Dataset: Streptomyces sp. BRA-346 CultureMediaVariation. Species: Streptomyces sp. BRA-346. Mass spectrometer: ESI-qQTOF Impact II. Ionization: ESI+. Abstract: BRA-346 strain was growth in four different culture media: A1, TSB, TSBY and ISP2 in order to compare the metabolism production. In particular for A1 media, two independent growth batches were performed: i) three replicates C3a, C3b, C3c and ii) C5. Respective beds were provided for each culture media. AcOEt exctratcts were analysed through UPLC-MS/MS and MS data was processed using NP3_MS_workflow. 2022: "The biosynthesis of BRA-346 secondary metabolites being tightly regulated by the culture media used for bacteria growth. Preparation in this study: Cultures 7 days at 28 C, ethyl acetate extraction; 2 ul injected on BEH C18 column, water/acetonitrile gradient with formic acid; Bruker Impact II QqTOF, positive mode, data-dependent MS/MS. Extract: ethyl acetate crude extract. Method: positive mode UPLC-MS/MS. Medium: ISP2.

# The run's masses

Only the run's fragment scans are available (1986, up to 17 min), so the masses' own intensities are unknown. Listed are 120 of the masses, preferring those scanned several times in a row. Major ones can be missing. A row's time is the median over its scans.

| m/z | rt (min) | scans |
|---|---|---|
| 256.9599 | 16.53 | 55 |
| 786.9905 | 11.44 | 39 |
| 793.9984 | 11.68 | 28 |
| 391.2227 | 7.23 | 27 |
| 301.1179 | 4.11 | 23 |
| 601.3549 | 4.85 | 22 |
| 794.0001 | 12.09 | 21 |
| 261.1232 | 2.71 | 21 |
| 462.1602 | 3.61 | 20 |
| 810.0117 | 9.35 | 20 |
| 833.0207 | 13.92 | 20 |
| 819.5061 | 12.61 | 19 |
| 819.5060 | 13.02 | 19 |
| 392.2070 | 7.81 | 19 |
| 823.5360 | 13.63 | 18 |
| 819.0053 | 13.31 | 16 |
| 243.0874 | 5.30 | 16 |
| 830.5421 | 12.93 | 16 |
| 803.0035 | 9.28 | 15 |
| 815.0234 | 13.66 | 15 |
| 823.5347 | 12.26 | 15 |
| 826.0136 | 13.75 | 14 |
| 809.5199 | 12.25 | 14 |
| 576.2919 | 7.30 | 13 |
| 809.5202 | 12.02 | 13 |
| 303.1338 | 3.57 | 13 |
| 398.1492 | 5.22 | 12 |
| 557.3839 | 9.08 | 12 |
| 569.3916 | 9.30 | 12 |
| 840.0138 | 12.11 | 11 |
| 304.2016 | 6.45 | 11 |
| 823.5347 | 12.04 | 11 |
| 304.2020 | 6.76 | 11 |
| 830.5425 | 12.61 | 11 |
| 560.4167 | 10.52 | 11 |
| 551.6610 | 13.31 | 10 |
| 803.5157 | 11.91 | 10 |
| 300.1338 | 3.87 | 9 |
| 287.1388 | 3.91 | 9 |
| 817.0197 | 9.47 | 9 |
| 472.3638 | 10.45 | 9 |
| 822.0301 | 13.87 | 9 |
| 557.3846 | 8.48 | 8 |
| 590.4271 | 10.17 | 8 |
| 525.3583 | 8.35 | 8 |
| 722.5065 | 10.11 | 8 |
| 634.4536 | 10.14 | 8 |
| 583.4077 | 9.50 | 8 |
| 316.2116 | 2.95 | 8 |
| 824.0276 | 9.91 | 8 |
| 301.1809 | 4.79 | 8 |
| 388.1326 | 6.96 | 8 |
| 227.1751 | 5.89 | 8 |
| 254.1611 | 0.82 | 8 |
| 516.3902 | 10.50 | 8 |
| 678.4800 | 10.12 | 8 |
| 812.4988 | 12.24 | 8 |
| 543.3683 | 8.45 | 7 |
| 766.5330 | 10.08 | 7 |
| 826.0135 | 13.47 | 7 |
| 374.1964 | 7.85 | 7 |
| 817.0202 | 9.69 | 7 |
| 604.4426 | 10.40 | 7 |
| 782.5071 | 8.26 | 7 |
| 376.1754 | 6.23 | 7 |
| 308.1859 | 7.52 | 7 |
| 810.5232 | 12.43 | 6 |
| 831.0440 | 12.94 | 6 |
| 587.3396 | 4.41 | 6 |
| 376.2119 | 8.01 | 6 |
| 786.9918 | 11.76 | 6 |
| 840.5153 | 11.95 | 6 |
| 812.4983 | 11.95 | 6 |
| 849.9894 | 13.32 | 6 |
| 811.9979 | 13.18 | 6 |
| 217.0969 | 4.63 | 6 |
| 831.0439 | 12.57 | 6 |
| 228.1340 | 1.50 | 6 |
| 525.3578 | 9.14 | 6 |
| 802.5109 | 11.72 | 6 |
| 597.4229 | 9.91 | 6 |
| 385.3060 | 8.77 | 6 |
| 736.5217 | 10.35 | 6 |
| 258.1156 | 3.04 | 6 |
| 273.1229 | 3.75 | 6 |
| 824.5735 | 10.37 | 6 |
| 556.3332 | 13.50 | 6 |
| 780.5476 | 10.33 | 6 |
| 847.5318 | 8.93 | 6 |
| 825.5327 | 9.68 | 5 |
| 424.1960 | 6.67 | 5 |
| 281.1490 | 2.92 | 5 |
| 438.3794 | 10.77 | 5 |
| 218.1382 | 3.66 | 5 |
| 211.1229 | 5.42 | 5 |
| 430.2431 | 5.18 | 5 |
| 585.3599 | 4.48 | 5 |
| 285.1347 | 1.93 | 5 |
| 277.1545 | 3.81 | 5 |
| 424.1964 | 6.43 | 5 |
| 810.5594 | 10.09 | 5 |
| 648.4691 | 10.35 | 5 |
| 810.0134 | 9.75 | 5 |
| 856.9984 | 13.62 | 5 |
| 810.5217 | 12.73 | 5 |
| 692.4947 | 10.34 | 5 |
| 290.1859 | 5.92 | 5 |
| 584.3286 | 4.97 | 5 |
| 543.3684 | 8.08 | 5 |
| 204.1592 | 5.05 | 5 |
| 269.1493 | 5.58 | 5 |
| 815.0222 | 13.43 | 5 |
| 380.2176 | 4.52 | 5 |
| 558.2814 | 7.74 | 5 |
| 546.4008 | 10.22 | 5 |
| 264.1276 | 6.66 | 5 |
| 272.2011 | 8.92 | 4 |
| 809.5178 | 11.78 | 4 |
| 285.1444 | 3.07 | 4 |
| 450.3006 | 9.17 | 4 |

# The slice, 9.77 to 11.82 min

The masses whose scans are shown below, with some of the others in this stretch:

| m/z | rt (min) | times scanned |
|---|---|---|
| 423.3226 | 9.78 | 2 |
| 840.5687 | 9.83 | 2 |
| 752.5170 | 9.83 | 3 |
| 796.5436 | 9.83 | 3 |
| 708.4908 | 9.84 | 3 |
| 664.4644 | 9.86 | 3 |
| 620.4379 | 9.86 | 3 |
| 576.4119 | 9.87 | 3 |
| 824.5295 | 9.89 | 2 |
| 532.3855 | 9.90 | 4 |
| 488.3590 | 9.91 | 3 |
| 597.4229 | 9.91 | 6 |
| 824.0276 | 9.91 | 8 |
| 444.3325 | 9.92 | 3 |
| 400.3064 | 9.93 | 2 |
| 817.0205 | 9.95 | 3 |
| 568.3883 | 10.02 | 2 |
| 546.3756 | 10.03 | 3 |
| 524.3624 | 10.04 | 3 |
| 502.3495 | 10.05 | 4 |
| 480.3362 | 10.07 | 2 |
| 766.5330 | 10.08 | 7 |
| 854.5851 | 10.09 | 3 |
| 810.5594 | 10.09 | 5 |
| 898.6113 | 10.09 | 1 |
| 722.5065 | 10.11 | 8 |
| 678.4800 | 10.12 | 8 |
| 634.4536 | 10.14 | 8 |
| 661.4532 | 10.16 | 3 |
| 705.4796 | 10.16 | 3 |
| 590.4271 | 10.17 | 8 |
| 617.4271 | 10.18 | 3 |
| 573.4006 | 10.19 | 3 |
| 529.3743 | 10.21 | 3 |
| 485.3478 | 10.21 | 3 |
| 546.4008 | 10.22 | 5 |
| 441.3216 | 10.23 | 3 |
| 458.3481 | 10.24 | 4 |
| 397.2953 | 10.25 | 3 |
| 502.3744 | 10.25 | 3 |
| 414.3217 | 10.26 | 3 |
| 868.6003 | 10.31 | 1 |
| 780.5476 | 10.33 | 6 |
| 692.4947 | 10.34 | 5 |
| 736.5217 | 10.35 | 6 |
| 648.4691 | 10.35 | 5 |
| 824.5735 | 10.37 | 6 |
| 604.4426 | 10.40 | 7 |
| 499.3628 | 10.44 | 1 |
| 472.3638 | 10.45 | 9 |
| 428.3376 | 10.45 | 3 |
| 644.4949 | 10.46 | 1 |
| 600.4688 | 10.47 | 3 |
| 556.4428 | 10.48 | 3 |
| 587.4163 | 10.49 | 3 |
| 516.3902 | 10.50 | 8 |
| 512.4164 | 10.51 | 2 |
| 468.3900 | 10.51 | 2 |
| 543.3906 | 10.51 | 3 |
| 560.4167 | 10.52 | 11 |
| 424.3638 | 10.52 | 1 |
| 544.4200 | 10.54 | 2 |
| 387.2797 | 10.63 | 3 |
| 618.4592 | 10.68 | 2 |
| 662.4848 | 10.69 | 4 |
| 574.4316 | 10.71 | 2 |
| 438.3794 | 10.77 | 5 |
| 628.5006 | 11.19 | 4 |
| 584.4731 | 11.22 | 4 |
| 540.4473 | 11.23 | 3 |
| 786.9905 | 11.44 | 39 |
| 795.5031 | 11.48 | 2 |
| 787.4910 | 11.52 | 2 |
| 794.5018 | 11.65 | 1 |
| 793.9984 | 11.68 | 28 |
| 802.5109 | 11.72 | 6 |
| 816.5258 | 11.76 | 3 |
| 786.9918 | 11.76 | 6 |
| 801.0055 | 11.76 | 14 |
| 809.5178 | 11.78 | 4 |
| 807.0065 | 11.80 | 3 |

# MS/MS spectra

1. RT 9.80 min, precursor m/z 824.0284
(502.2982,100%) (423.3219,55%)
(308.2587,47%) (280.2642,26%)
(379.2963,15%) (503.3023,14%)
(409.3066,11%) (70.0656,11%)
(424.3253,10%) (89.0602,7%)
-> Low-mass fragments fit 89.0602 C4H9O2+, 70.0656 C4H8N+.

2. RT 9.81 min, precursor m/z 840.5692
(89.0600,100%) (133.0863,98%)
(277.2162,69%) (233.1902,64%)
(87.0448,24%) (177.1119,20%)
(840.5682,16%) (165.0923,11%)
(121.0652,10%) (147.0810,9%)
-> Ion C42H82NO15+, likely [M+NH4]+ of C42H78O15; structure open. Confidence 0.72.
Assigned peaks: 87.0448 C4H7O2+; 89.0600 C4H9O2+; 121.0652 C8H9O+; 133.0863 C6H13O3+; 147.0810 C10H11O+; 177.1119 C8H17O4+; 233.1902 C16H25O+; 277.2162 C18H29O2+; 840.5682 C42H82NO15+ precursor

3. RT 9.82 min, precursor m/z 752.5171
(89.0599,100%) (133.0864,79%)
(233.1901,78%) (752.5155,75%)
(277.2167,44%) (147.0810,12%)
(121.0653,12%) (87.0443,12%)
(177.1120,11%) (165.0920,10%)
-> [M+NH4]+ of C38H70O13, probably CC(C)(C)CC(C)(C)c1ccc(OCCOCCOCCOCCOCCOCCOCCOCCOCCOCCOCCOCCO)cc1. Confidence 0.73. Likely class: Benzene and substituted derivatives.
Chance of each structure for C38H70O13 [M+NH4]+: CC(C)(C)CC(C)(C)c1ccc(OCCOCCOCCOCCOCCOCCOCCOCCOCCOCCOCCOCCO)cc1 (0.73); CCCCCCCCc1ccc(OCCOCCOCCOCCOCCOCCOCCOCCOCCOCCOCCOCCO)cc1 (0.04); none of these (0.23)
Assigned peaks: 87.0443 C4H7O2+; 89.0599 C4H9O2+; 121.0653 C8H9O+; 133.0864 C6H13O3+; 147.0810 C10H11O+; 165.0920 C10H13O2+; 177.1120 C8H17O4+; 233.1901 C16H25O+; 277.2167 C18H29O2+; 752.5155 C38H74NO13+ precursor

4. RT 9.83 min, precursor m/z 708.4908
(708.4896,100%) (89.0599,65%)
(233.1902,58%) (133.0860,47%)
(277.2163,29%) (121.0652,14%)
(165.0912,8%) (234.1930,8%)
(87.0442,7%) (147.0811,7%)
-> Tentatively Octoxynol-11, CC(C)(C)CC(C)(C)c1ccc(OCCOCCOCCOCCOCCOCCOCCOCCOCCOCCOCCO)cc1 (C36H66O12, [M+NH4]+). Confidence 0.57.
Chance of each structure for C36H66O12 [M+NH4]+: Octoxynol-11, CC(C)(C)CC(C)(C)c1ccc(OCCOCCOCCOCCOCCOCCOCCOCCOCCOCCOCCO)cc1 (0.57); CCCCCCCCc1ccc(OCCOCCOCCOCCOCCOCCOCCOCCOCCOCCOCCO)cc1 (0.08); none of these (0.35)
Assigned peaks: 87.0442 C4H7O2+; 89.0599 C4H9O2+; 121.0652 C8H9O+; 133.0860 C6H13O3+; 147.0811 C10H11O+; 165.0912 C10H13O2+; 233.1902 C16H25O+; 277.2163 C18H29O2+; 708.4896 C36H70NO12+ precursor

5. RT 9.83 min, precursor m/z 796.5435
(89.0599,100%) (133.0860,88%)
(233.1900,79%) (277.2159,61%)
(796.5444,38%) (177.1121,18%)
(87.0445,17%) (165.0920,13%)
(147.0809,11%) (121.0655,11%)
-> Ion C40H78NO14+, likely [M+NH4]+ of C40H74O14; structure open. Confidence 0.95. Likely class: Benzene and substituted derivatives.
Chance of each structure for C40H74O14 [M+NH4]+: Triton X-100.13, CC(C)(C)CC(C)(C)c1ccc(OCCOCCOCCOCCOCCOCCOCCOCCOCCOCCOCCOCCOCCO)cc1 (0.48); CCCCCCCCc1ccc(OCCOCCOCCOCCOCCOCCOCCOCCOCCOCCOCCOCCOCCO)cc1 (0.15); none of these (0.37)
Assigned peaks: 87.0445 C4H7O2+; 89.0599 C4H9O2+; 121.0655 C8H9O+; 133.0860 C6H13O3+; 147.0809 C10H11O+; 165.0920 C10H13O2+; 177.1121 C8H17O4+; 233.1900 C16H25O+; 277.2159 C18H29O2+; 796.5444 C40H78NO14+ precursor

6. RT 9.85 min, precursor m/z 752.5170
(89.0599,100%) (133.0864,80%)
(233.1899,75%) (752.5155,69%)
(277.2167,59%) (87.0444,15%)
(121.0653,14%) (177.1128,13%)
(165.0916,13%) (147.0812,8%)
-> Ion C38H74NO13+, likely [M+NH4]+ of C38H70O13; structure open. Confidence 0.95.
Chance of each structure for C38H70O13 [M+NH4]+: CC(C)(C)CC(C)(C)c1ccc(OCCOCCOCCOCCOCCOCCOCCOCCOCCOCCOCCOCCO)cc1 (0.48); CCCCCCCCc1ccc(OCCOCCOCCOCCOCCOCCOCCOCCOCCOCCOCCOCCO)cc1 (0.12); none of these (0.40)
Assigned peaks: 87.0444 C4H7O2+; 89.0599 C4H9O2+; 121.0653 C8H9O+; 133.0864 C6H13O3+; 147.0812 C10H11O+; 165.0916 C10H13O2+; 177.1128 C8H17O4+; 233.1899 C16H25O+; 277.2167 C18H29O2+; 752.5155 C38H74NO13+ precursor

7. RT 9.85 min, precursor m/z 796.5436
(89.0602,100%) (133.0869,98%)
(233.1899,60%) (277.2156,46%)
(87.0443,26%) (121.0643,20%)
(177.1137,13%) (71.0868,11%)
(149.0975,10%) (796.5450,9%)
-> Ion C40H78NO14+, likely [M+NH4]+ of C40H74O14; structure open. Confidence 0.95. Likely class: Benzene and substituted derivatives.
Chance of each structure for C40H74O14 [M+NH4]+: Triton X-100.13, CC(C)(C)CC(C)(C)c1ccc(OCCOCCOCCOCCOCCOCCOCCOCCOCCOCCOCCOCCOCCO)cc1 (0.48); CCCCCCCCc1ccc(OCCOCCOCCOCCOCCOCCOCCOCCOCCOCCOCCOCCOCCO)cc1 (0.15); none of these (0.37)
Assigned peaks: 87.0443 C4H7O2+; 89.0602 C4H9O2+; 121.0643 C8H9O+; 133.0869 C6H13O3+; 177.1137 C11H15NO+•; 233.1899 C16H25O+; 277.2156 C18H29O2+; 796.5450 C40H78NO14+ precursor

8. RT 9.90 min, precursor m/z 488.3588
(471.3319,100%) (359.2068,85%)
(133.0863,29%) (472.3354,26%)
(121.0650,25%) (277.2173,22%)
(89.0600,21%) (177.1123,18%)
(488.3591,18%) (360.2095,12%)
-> [M+NH4]+ of C26H46O7, probably CC(C)(C)CC(C)(C)c1ccc(OCCOCCOCCOCCOCCOCCO)cc1. Confidence 0.77. Likely class: Benzene and substituted derivatives.
Chance of each structure for C26H46O7 [M+NH4]+: CC(C)(C)CC(C)(C)c1ccc(OCCOCCOCCOCCOCCOCCO)cc1 (0.77); none of these (0.23)
Assigned peaks: 121.0650 C8H9O+; 359.2068 C18H31O7+; 471.3319 C26H47O7+ (loss of NH3); 488.3591 C26H50NO7+ precursor

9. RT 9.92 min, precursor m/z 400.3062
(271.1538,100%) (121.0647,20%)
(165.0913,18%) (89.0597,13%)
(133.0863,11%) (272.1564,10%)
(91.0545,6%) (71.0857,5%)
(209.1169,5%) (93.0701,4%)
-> [M+NH4]+ of C22H38O5, probably Triton X-45(n=4), CC(C)(C)CC(C)(C)c1ccc(OCCOCCOCCOCCO)cc1. Confidence 0.77. Likely class: Benzene and substituted derivatives.
Chance of each structure for C22H38O5 [M+NH4]+: Triton X-45(n=4), CC(C)(C)CC(C)(C)c1ccc(OCCOCCOCCOCCO)cc1 (0.77); none of these (0.23)
Assigned peaks: 71.0857 C5H11+; 91.0545 C7H7+; 93.0701 C7H9+; 121.0647 C8H9O+; 165.0913 C10H13O2+; 209.1169 C12H17O3+; 271.1538 C14H23O5+

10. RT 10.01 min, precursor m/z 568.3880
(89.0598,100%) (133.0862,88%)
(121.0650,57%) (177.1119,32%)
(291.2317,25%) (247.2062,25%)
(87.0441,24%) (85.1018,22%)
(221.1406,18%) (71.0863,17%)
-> Low-mass fragments fit 89.0598 C4H9O2+, 87.0441 C4H7O2+, 85.1018 C6H13+, 71.0863 C5H11+.

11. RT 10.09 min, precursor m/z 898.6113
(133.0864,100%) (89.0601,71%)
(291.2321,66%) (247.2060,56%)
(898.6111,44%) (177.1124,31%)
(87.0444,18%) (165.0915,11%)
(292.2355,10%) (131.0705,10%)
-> Tentatively CCCCCCCCCc1ccc(OCCOCCOCCOCCOCCOCCOCCOCCOCCOCCOCCOCCOCCOCCOCCO)cc1 or a related isomer (C45H84O16, [M+NH4]+). Confidence 0.52.
Chance of each structure for C45H84O16 [M+NH4]+: CCCCCCCCCc1ccc(OCCOCCOCCOCCOCCOCCOCCOCCOCCOCCOCCOCCOCCOCCOCCO)cc1 (0.39); CCC(C)CCC(CC)c1ccc(OCCOCCOCCOCCOCCOCCOCCOCCOCCOCCOCCOCCOCCOCCOCCO)cc1 (0.04); none of these (0.57)
Assigned peaks: 87.0444 C4H7O2+; 89.0601 C4H9O2+; 131.0705 C6H11O3+; 133.0864 C6H13O3+; 165.0915 C10H13O2+; 177.1124 C8H17O4+; 247.2060 C17H27O+; 291.2321 C19H31O2+; 898.6111 C45H88NO16+ precursor

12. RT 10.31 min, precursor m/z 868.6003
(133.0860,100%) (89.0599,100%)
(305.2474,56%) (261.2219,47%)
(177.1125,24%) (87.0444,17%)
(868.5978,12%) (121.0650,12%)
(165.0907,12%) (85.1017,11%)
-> Ion formula probably C44H86NO15+. Confidence 0.59.
Chance of each structure for C44H82O15 [M+NH4]+: CCCCCCCCCCc1ccc(OCCOCCOCCOCCOCCOCCOCCOCCOCCOCCOCCOCCOCCOCCO)cc1 (in silico) (0.22); none of these (0.78)
Assigned peaks: 85.1017 C6H13+; 87.0444 C4H7O2+; 89.0599 C4H9O2+; 121.0650 C8H9O+; 133.0860 C6H13O3+; 165.0907 C10H13O2+; 177.1125 C8H17O4+; 261.2219 C18H29O+; 305.2474 C20H33O2+; 868.5978 C44H86NO15+ precursor

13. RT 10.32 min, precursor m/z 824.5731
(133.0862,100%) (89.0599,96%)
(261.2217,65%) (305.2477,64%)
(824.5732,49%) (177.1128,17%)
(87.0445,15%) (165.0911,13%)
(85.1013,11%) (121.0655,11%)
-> Ion C42H82NO14+, likely [M+NH4]+ of C42H78O14; structure open. Confidence 0.89.
Chance of each structure for C42H78O14 [M+NH4]+: CCCCCCCCCCc1ccc(OCCOCCOCCOCCOCCOCCOCCOCCOCCOCCOCCOCCOCCO)cc1 (in silico) (0.19); none of these (0.81)
Assigned peaks: 85.1013 C6H13+; 87.0445 C4H7O2+; 89.0599 C4H9O2+; 121.0655 C8H9O+; 133.0862 C6H13O3+; 165.0911 C10H13O2+; 177.1128 C8H17O4+; 261.2217 C18H29O+; 305.2477 C20H33O2+; 824.5732 C42H82NO14+ precursor

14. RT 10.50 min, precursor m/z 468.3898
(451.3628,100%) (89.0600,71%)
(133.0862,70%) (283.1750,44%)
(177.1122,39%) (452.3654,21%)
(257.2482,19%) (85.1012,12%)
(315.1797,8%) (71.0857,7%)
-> Tentatively Hexaethylene glycol monododecyl ether, CCCCCCCCCCCCOCCOCCOCCOCCOCCOCCO or a related isomer (C24H50O7, [M+NH4]+). Confidence 0.70. Likely class: Organooxygen compounds.
Assigned peaks: 71.0857 C5H11+; 85.1012 C6H13+; 257.2482 C16H33O2+; 283.1750 C12H27O7+; 451.3628 C24H51O7+ (loss of NH3)

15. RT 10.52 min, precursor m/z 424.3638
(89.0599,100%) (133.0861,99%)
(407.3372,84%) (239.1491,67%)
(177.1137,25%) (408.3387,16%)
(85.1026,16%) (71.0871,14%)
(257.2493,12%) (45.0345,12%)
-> [M+NH4]+ of C22H46O6; probably Laureth-5, CCCCCCCCCCCCOCCOCCOCCOCCOCCO or a near isomer. Confidence 0.79. Likely class: Organooxygen compounds.
Assigned peaks: 45.0345 C2H5O+; 239.1491 C10H23O6+; 407.3372 C22H47O6+ (loss of NH3)

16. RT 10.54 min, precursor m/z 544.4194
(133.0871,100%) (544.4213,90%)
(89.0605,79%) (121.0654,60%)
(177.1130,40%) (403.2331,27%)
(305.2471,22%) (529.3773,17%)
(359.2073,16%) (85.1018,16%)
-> Ion formula probably C30H58NO7+. This spectrum alone may not be enough to confirm it. Confidence 0.53.
Assigned peaks: 85.1018 C6H13+; 121.0654 C8H9O+; 359.2073 C18H31O7+; 544.4213 C30H58NO7+ precursor

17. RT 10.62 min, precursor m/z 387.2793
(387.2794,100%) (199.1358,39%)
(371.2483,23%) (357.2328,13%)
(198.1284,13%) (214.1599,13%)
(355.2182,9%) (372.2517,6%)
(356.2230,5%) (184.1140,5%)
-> Formula candidates: C27H35N2+ 0.86. Assuming C27H35N2+: assigned product ions: 371.2483 C26H31N2+, 357.2328 C25H29N2+, 214.1599 C15H20N+, 198.1284 C14H16N+.

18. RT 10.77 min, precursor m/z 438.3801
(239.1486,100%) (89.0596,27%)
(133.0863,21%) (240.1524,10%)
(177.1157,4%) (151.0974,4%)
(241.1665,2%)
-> Ion C23H52NO6+, likely [M+NH4]+ of C23H48O6; structure open. Confidence 0.88. Likely class: Organooxygen compounds.
Chance of each structure for C23H48O6 [M+NH4]+: 2-[2-[2-[2-(2-tridecoxyethoxy)ethoxy]ethoxy]ethoxy]ethanol, CCCCCCCCCCCCCOCCOCCOCCOCCOCCO (0.13); CCCCCCCCCCCC(C)OCCOCCOCCOCCOCCO (in silico) (0.08); CCCCCCCC(CCCCC)OCCOCCOCCOCCOCCO (0.03); none of these (0.76)
Assigned peaks: 239.1486 C10H23O6+

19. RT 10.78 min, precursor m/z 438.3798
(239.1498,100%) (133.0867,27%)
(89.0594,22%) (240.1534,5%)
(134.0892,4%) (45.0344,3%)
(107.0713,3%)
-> Ion C23H52NO6+, likely [M+NH4]+ of C23H48O6; structure open. Confidence 0.88. Likely class: Organooxygen compounds.
Chance of each structure for C23H48O6 [M+NH4]+: 2-[2-[2-[2-(2-tridecoxyethoxy)ethoxy]ethoxy]ethoxy]ethanol, CCCCCCCCCCCCCOCCOCCOCCOCCOCCO (0.13); CCCCCCCCCCCC(C)OCCOCCOCCOCCOCCO (in silico) (0.08); CCCCCCCC(CCCCC)OCCOCCOCCOCCOCCO (0.03); none of these (0.76)
Assigned peaks: 239.1498 C10H23O6+

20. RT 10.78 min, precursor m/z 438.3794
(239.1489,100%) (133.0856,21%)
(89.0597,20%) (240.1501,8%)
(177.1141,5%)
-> Ion formula probably C23H52NO6+. Confidence 0.81. Likely class: Organooxygen compounds.
Chance of each structure for C23H48O6 [M+NH4]+: 2-[2-[2-[2-(2-tridecoxyethoxy)ethoxy]ethoxy]ethoxy]ethanol, CCCCCCCCCCCCCOCCOCCOCCOCCOCCO (0.27); none of these (0.73)
Assigned peaks: 239.1489 C10H23O6+

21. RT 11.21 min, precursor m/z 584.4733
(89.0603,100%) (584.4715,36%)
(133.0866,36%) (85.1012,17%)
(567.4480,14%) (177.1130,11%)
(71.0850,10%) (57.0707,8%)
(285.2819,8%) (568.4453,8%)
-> [M+NH4]+ of C30H62O9; probably CCCCCCCCCCCCCCOCCOCCOCCOCCOCCOCCOCCOCCO or a near isomer. Confidence 0.70. Likely class: Organooxygen compounds.
Assigned peaks: 57.0707 C4H9+; 71.0850 C5H11+; 85.1012 C6H13+; 89.0603 C4H9O2+; 133.0866 C6H13O3+; 177.1130 C8H17O4+; 567.4480 C30H63O9+ (loss of NH3); 568.4453 C29H62NO9+ (loss of CH4); 584.4715 C30H66NO9+ precursor

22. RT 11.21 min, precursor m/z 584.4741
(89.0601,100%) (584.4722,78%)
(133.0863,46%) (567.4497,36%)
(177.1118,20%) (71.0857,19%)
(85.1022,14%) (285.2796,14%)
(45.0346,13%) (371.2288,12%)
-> Tentatively CCCCCCCCCCCCCCOCCOCCOCCOCCOCCOCCOCCOCCO or a related isomer (C30H62O9, [M+NH4]+). Confidence 0.62. Likely class: Organooxygen compounds.
Assigned peaks: 45.0346 C2H5O+; 71.0857 C5H11+; 85.1022 C6H13+; 89.0601 C4H9O2+; 133.0863 C6H13O3+; 177.1118 C8H17O4+; 285.2796 C18H37O2+; 371.2288 C16H35O9+; 567.4497 C30H63O9+ (loss of NH3); 584.4722 C30H66NO9+ precursor

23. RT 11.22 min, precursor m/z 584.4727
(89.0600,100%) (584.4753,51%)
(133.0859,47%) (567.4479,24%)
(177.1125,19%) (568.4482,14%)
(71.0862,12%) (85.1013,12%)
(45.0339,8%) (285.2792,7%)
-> Tentatively CCCCCCCCCCCCCCOCCOCCOCCOCCOCCOCCOCCOCCO or a related isomer (C30H62O9, [M+NH4]+). Confidence 0.70. Likely class: Organooxygen compounds.
Assigned peaks: 45.0339 C2H5O+; 71.0862 C5H11+; 85.1013 C6H13+; 89.0600 C4H9O2+; 133.0859 C6H13O3+; 177.1125 C8H17O4+; 285.2792 C18H37O2+; 567.4479 C30H63O9+ (loss of NH3); 584.4753 C30H66NO9+ precursor

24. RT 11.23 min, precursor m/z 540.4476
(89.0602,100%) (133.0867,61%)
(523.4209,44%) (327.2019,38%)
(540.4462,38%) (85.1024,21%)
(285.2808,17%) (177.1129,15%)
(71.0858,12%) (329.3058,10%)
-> Tentatively CCCCCCCCCCCCCCOCCOCCOCCOCCOCCOCCOCCO or a related isomer (C28H58O8, [M+NH4]+). Confidence 0.51. Likely class: Organooxygen compounds.
Assigned peaks: 71.0858 C5H11+; 285.2808 C18H37O2+; 327.2019 C14H31O8+; 523.4209 C28H59O8+ (loss of NH3); 540.4462 C28H62NO8+ precursor

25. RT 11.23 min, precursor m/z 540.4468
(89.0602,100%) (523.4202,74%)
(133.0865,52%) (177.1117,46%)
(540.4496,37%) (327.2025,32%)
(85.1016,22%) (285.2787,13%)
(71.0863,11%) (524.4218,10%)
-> Tentatively CCCCCCCCCCCCCCOCCOCCOCCOCCOCCOCCOCCO or a related isomer (C28H58O8, [M+NH4]+). Confidence 0.50. Likely class: Organooxygen compounds.
Assigned peaks: 71.0863 C5H11+; 85.1016 C6H13+; 285.2787 C18H37O2+; 327.2025 C14H31O8+; 523.4202 C28H59O8+ (loss of NH3); 540.4496 C28H62NO8+ precursor

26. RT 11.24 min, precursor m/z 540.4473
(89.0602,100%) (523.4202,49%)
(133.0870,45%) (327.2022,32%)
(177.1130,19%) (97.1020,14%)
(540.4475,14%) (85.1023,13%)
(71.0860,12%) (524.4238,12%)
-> Tentatively CCCCCCCCCCCCCCOCCOCCOCCOCCOCCOCCOCCO or a related isomer (C28H58O8, [M+NH4]+). Confidence 0.58. Likely class: Organooxygen compounds.
Assigned peaks: 71.0860 C5H11+; 97.1020 C7H13+; 327.2022 C14H31O8+; 523.4202 C28H59O8+ (loss of NH3); 540.4475 C28H62NO8+ precursor

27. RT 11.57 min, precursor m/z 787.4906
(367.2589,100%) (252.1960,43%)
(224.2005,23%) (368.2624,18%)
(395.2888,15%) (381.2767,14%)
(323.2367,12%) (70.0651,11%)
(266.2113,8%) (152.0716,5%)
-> Low-mass fragments fit 152.0716 C8H10NO2+, 70.0651 C4H8N+.

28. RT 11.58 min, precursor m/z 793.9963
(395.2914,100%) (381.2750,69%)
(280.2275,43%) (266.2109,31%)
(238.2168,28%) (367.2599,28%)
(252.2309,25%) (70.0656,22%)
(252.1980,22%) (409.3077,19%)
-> Low-mass fragments fit 70.0656 C4H8N+.

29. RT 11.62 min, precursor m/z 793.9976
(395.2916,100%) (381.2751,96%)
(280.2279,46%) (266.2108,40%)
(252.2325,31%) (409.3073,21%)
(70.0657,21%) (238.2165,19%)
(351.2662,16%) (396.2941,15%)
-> Low-mass fragments fit 70.0657 C4H8N+.

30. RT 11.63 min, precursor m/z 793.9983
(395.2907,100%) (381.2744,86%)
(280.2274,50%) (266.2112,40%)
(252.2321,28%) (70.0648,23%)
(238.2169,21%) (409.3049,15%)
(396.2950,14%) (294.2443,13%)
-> Low-mass fragments fit 70.0648 C4H8N+.

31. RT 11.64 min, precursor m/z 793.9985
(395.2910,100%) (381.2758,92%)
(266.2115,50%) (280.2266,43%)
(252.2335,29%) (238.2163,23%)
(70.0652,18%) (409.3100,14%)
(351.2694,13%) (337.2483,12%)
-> Low-mass fragments fit 70.0652 C4H8N+.

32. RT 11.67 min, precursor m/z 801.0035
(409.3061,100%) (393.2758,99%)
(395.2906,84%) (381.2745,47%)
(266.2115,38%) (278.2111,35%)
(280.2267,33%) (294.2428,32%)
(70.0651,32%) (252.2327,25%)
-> Low-mass fragments fit 70.0651 C4H8N+.

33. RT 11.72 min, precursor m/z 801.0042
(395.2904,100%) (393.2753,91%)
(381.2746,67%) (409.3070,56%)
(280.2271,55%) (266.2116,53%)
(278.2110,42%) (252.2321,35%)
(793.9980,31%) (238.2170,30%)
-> Unknown.

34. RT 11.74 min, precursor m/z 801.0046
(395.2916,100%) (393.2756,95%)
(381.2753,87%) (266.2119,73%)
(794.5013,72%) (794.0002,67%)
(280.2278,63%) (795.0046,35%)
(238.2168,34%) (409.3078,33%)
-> No annotation.

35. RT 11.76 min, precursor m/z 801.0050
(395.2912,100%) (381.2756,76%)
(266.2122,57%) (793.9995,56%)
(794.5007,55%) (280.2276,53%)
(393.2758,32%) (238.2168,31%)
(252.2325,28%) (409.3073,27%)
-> Not annotated.

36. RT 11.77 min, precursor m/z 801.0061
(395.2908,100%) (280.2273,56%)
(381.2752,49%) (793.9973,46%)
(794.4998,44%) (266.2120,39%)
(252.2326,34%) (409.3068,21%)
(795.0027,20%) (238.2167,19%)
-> No confident match or formula.

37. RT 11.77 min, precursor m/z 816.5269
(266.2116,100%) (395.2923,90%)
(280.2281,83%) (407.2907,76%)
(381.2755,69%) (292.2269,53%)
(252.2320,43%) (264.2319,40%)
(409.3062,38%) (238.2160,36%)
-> Unknown.

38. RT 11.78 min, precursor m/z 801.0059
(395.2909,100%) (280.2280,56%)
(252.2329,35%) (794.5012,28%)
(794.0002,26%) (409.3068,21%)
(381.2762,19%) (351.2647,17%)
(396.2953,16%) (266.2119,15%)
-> Unknown.

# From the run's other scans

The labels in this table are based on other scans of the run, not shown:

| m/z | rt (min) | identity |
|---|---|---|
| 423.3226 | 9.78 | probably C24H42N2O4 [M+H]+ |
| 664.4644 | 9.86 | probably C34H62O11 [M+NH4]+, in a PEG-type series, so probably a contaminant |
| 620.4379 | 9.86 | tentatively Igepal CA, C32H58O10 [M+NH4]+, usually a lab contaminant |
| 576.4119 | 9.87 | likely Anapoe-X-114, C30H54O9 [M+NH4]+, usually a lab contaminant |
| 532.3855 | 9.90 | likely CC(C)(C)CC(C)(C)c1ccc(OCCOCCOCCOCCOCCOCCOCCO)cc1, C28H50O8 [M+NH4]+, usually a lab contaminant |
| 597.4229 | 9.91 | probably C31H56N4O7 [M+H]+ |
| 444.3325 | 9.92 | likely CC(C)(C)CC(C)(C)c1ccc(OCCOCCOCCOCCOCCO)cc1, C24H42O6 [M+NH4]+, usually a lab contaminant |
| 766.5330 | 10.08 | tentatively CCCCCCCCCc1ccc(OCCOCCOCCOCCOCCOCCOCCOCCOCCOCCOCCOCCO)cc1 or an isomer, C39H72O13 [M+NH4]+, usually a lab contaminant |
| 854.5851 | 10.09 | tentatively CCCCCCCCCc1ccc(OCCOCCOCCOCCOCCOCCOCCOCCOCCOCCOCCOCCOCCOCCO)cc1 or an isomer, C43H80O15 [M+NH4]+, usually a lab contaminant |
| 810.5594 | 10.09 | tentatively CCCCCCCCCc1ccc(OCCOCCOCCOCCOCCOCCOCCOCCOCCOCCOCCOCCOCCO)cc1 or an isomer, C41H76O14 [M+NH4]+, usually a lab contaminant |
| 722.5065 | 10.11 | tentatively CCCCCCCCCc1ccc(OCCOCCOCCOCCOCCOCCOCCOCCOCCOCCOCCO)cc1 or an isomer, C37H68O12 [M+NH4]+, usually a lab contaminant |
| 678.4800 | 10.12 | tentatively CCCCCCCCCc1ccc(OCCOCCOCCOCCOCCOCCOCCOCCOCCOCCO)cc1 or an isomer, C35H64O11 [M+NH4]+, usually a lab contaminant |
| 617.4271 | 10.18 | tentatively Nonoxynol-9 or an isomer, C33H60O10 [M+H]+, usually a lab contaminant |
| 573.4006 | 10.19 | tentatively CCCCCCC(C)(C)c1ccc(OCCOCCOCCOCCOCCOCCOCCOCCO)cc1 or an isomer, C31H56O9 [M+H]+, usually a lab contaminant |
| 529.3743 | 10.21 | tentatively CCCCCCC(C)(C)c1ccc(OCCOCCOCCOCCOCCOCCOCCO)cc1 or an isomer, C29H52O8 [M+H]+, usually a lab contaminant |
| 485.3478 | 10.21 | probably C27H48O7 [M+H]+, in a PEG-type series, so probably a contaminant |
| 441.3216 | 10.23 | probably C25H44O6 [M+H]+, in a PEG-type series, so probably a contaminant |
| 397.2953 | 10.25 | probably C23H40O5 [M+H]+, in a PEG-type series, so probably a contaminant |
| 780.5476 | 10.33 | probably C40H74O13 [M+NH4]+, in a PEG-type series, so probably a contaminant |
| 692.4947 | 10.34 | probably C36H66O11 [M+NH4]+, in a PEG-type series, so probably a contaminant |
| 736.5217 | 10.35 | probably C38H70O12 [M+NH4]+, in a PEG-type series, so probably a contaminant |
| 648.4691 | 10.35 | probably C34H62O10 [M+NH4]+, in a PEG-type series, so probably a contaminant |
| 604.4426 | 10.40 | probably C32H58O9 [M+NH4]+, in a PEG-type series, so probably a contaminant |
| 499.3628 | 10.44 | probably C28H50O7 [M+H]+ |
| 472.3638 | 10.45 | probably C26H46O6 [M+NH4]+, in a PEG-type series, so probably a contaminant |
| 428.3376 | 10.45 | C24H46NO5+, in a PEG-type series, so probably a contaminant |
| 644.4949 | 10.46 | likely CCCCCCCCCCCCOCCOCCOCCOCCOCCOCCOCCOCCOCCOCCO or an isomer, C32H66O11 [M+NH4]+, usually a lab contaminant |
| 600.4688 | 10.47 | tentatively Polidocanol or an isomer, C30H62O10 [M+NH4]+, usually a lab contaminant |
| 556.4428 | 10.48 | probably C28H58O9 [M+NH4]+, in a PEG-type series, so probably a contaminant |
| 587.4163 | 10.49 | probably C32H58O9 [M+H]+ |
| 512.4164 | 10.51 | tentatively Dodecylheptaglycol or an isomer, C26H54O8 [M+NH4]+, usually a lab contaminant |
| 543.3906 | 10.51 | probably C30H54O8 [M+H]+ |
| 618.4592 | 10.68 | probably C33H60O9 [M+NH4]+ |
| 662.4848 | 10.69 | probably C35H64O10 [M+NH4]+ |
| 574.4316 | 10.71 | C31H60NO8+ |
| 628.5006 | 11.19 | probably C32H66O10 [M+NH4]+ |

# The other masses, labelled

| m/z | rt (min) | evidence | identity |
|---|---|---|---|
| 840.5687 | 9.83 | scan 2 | probably C42H78O15 [M+NH4]+, in a PEG-type series, so probably a contaminant |
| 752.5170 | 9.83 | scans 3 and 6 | likely CC(C)(C)CC(C)(C)c1ccc(OCCOCCOCCOCCOCCOCCOCCOCCOCCOCCOCCOCCO)cc1, C38H70O13 [M+NH4]+, usually a lab contaminant |
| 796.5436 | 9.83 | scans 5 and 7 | probably C40H74O14 [M+NH4]+, in a PEG-type series, so probably a contaminant |
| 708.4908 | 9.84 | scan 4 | tentatively Octoxynol-11, C36H66O12 [M+NH4]+, usually a lab contaminant |
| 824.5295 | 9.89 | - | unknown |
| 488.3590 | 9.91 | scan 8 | likely CC(C)(C)CC(C)(C)c1ccc(OCCOCCOCCOCCOCCOCCO)cc1, C26H46O7 [M+NH4]+, usually a lab contaminant |
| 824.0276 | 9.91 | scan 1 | unknown |
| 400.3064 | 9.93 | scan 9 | likely Triton X-45(n=4), C22H38O5 [M+NH4]+, usually a lab contaminant |
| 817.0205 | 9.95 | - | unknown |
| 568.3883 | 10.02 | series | likely an ethoxylated polymer, one of a series with steps of C2H4O |
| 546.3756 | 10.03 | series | likely an ethoxylated polymer, one of a series with steps of C2H4O |
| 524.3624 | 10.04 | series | likely an ethoxylated polymer, one of a series with steps of C2H4O |
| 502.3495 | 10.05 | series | likely an ethoxylated polymer, one of a series with steps of C2H4O |
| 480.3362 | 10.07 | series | likely an ethoxylated polymer, one of a series with steps of C2H4O |
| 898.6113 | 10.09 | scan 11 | tentatively CCCCCCCCCc1ccc(OCCOCCOCCOCCOCCOCCOCCOCCOCCOCCOCCOCCOCCOCCOCCO)cc1 or an isomer, C45H84O16 [M+NH4]+, usually a lab contaminant |
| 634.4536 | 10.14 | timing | probably [M+NH4]+ of the molecule that gives 617.4271 (tentatively Nonoxynol-9 or an isomer), usually a lab contaminant |
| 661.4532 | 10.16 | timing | probably [M+H]+ of the molecule that gives 678.4800 (C35H64O11), usually a lab contaminant |
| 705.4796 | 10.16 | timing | probably [M+H]+ of the molecule that gives 722.5065 (C37H68O12), usually a lab contaminant |
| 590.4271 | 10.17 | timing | probably [M+NH4]+ of the molecule that gives 573.4006 (C31H56O9), usually a lab contaminant |
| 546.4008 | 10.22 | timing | probably [M+NH4]+ of the molecule that gives 529.3743 (C29H52O8), usually a lab contaminant |
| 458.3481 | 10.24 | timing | probably [M+NH4]+ of the molecule that gives 441.3216 (C25H44O6), in a PEG-type series, so probably a contaminant |
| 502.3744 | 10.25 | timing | probably [M+NH4]+ of the molecule that gives 485.3478 (C27H48O7), in a PEG-type series, so probably a contaminant |
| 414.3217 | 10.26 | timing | probably [M+NH4]+ of the molecule that gives 397.2953 (C23H40O5), in a PEG-type series, so probably a contaminant |
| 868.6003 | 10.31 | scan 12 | tentatively C44H86NO15+, in a PEG-type series, so probably a contaminant |
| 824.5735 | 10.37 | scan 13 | probably C42H78O14 [M+NH4]+, in a PEG-type series, so probably a contaminant |
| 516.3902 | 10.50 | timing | probably [M+NH4]+ of the molecule that gives 499.3628 (C28H50O7) |
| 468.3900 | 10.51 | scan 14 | tentatively Hexaethylene glycol monododecyl ether or an isomer, C24H50O7 [M+NH4]+, usually a lab contaminant |
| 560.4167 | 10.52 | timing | probably [M+NH4]+ of the molecule that gives 543.3906 (C30H54O8) |
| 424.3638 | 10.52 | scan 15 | likely Laureth-5 or an isomer, C22H46O6 [M+NH4]+, usually a lab contaminant |
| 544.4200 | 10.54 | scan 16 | tentatively C30H58NO7+ |
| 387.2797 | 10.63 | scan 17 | unknown |
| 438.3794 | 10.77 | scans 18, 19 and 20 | probably C23H48O6 [M+NH4]+ |
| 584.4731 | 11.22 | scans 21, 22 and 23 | likely CCCCCCCCCCCCCCOCCOCCOCCOCCOCCOCCOCCOCCO or an isomer, C30H62O9 [M+NH4]+, usually a lab contaminant |
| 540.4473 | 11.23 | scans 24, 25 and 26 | tentatively CCCCCCCCCCCCCCOCCOCCOCCOCCOCCOCCOCCO or an isomer, C28H58O8 [M+NH4]+, usually a lab contaminant |
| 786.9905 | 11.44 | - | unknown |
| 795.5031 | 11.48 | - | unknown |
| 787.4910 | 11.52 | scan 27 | unknown |
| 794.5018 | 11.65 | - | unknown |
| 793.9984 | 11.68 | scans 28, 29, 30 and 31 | unknown |
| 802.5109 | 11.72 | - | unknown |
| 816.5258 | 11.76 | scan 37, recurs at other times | unknown (perhaps background, or a peak's tail) |
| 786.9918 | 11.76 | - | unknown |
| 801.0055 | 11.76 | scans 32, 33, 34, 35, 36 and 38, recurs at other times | unknown (perhaps background, or a peak's tail) |
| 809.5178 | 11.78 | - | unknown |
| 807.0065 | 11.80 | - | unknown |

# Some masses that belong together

- At 10.11 min, 2 masses probably come from one molecule, tentatively CCCCCCCCCc1ccc(OCCOCCOCCOCCOCCOCCOCCOCCOCCOCCOCCO)cc1 or an isomer (C37H68O12), usually a lab contaminant: 722.5065 [M+NH4]+ and 705.4796 [M+H]+.
- At 10.12 min, 2 masses probably come from one molecule, tentatively CCCCCCCCCc1ccc(OCCOCCOCCOCCOCCOCCOCCOCCOCCOCCO)cc1 or an isomer (C35H64O11), usually a lab contaminant: 678.4800 [M+NH4]+ and 661.4532 [M+H]+.
- At 10.18 min, 2 masses probably come from one molecule, tentatively Nonoxynol-9 or an isomer (C33H60O10), usually a lab contaminant: 617.4271 [M+H]+ and 634.4536 [M+NH4]+.
- At 10.19 min, 2 masses probably come from one molecule, tentatively CCCCCCC(C)(C)c1ccc(OCCOCCOCCOCCOCCOCCOCCOCCO)cc1 or an isomer (C31H56O9), usually a lab contaminant: 573.4006 [M+H]+ and 590.4271 [M+NH4]+.
- At 10.21 min, 2 masses probably come from one molecule, tentatively CCCCCCC(C)(C)c1ccc(OCCOCCOCCOCCOCCOCCOCCO)cc1 or an isomer (C29H52O8), usually a lab contaminant: 529.3743 [M+H]+ and 546.4008 [M+NH4]+.
- At 10.21 min, 2 masses probably come from one molecule, C27H48O7, in a PEG-type series, so probably a contaminant: 485.3478 [M+H]+ and 502.3744 [M+NH4]+.
- At 10.23 min, 2 masses probably come from one molecule, C25H44O6, in a PEG-type series, so probably a contaminant: 441.3216 [M+H]+ and 458.3481 [M+NH4]+.
- At 10.25 min, 2 masses probably come from one molecule, C23H40O5, in a PEG-type series, so probably a contaminant: 397.2953 [M+H]+ and 414.3217 [M+NH4]+.
- At 10.44 min, 2 masses probably come from one molecule, C28H50O7: 499.3628 [M+H]+ and 516.3902 [M+NH4]+.
- At 10.51 min, 2 masses probably come from one molecule, C30H54O8: 543.3906 [M+H]+ and 560.4167 [M+NH4]+.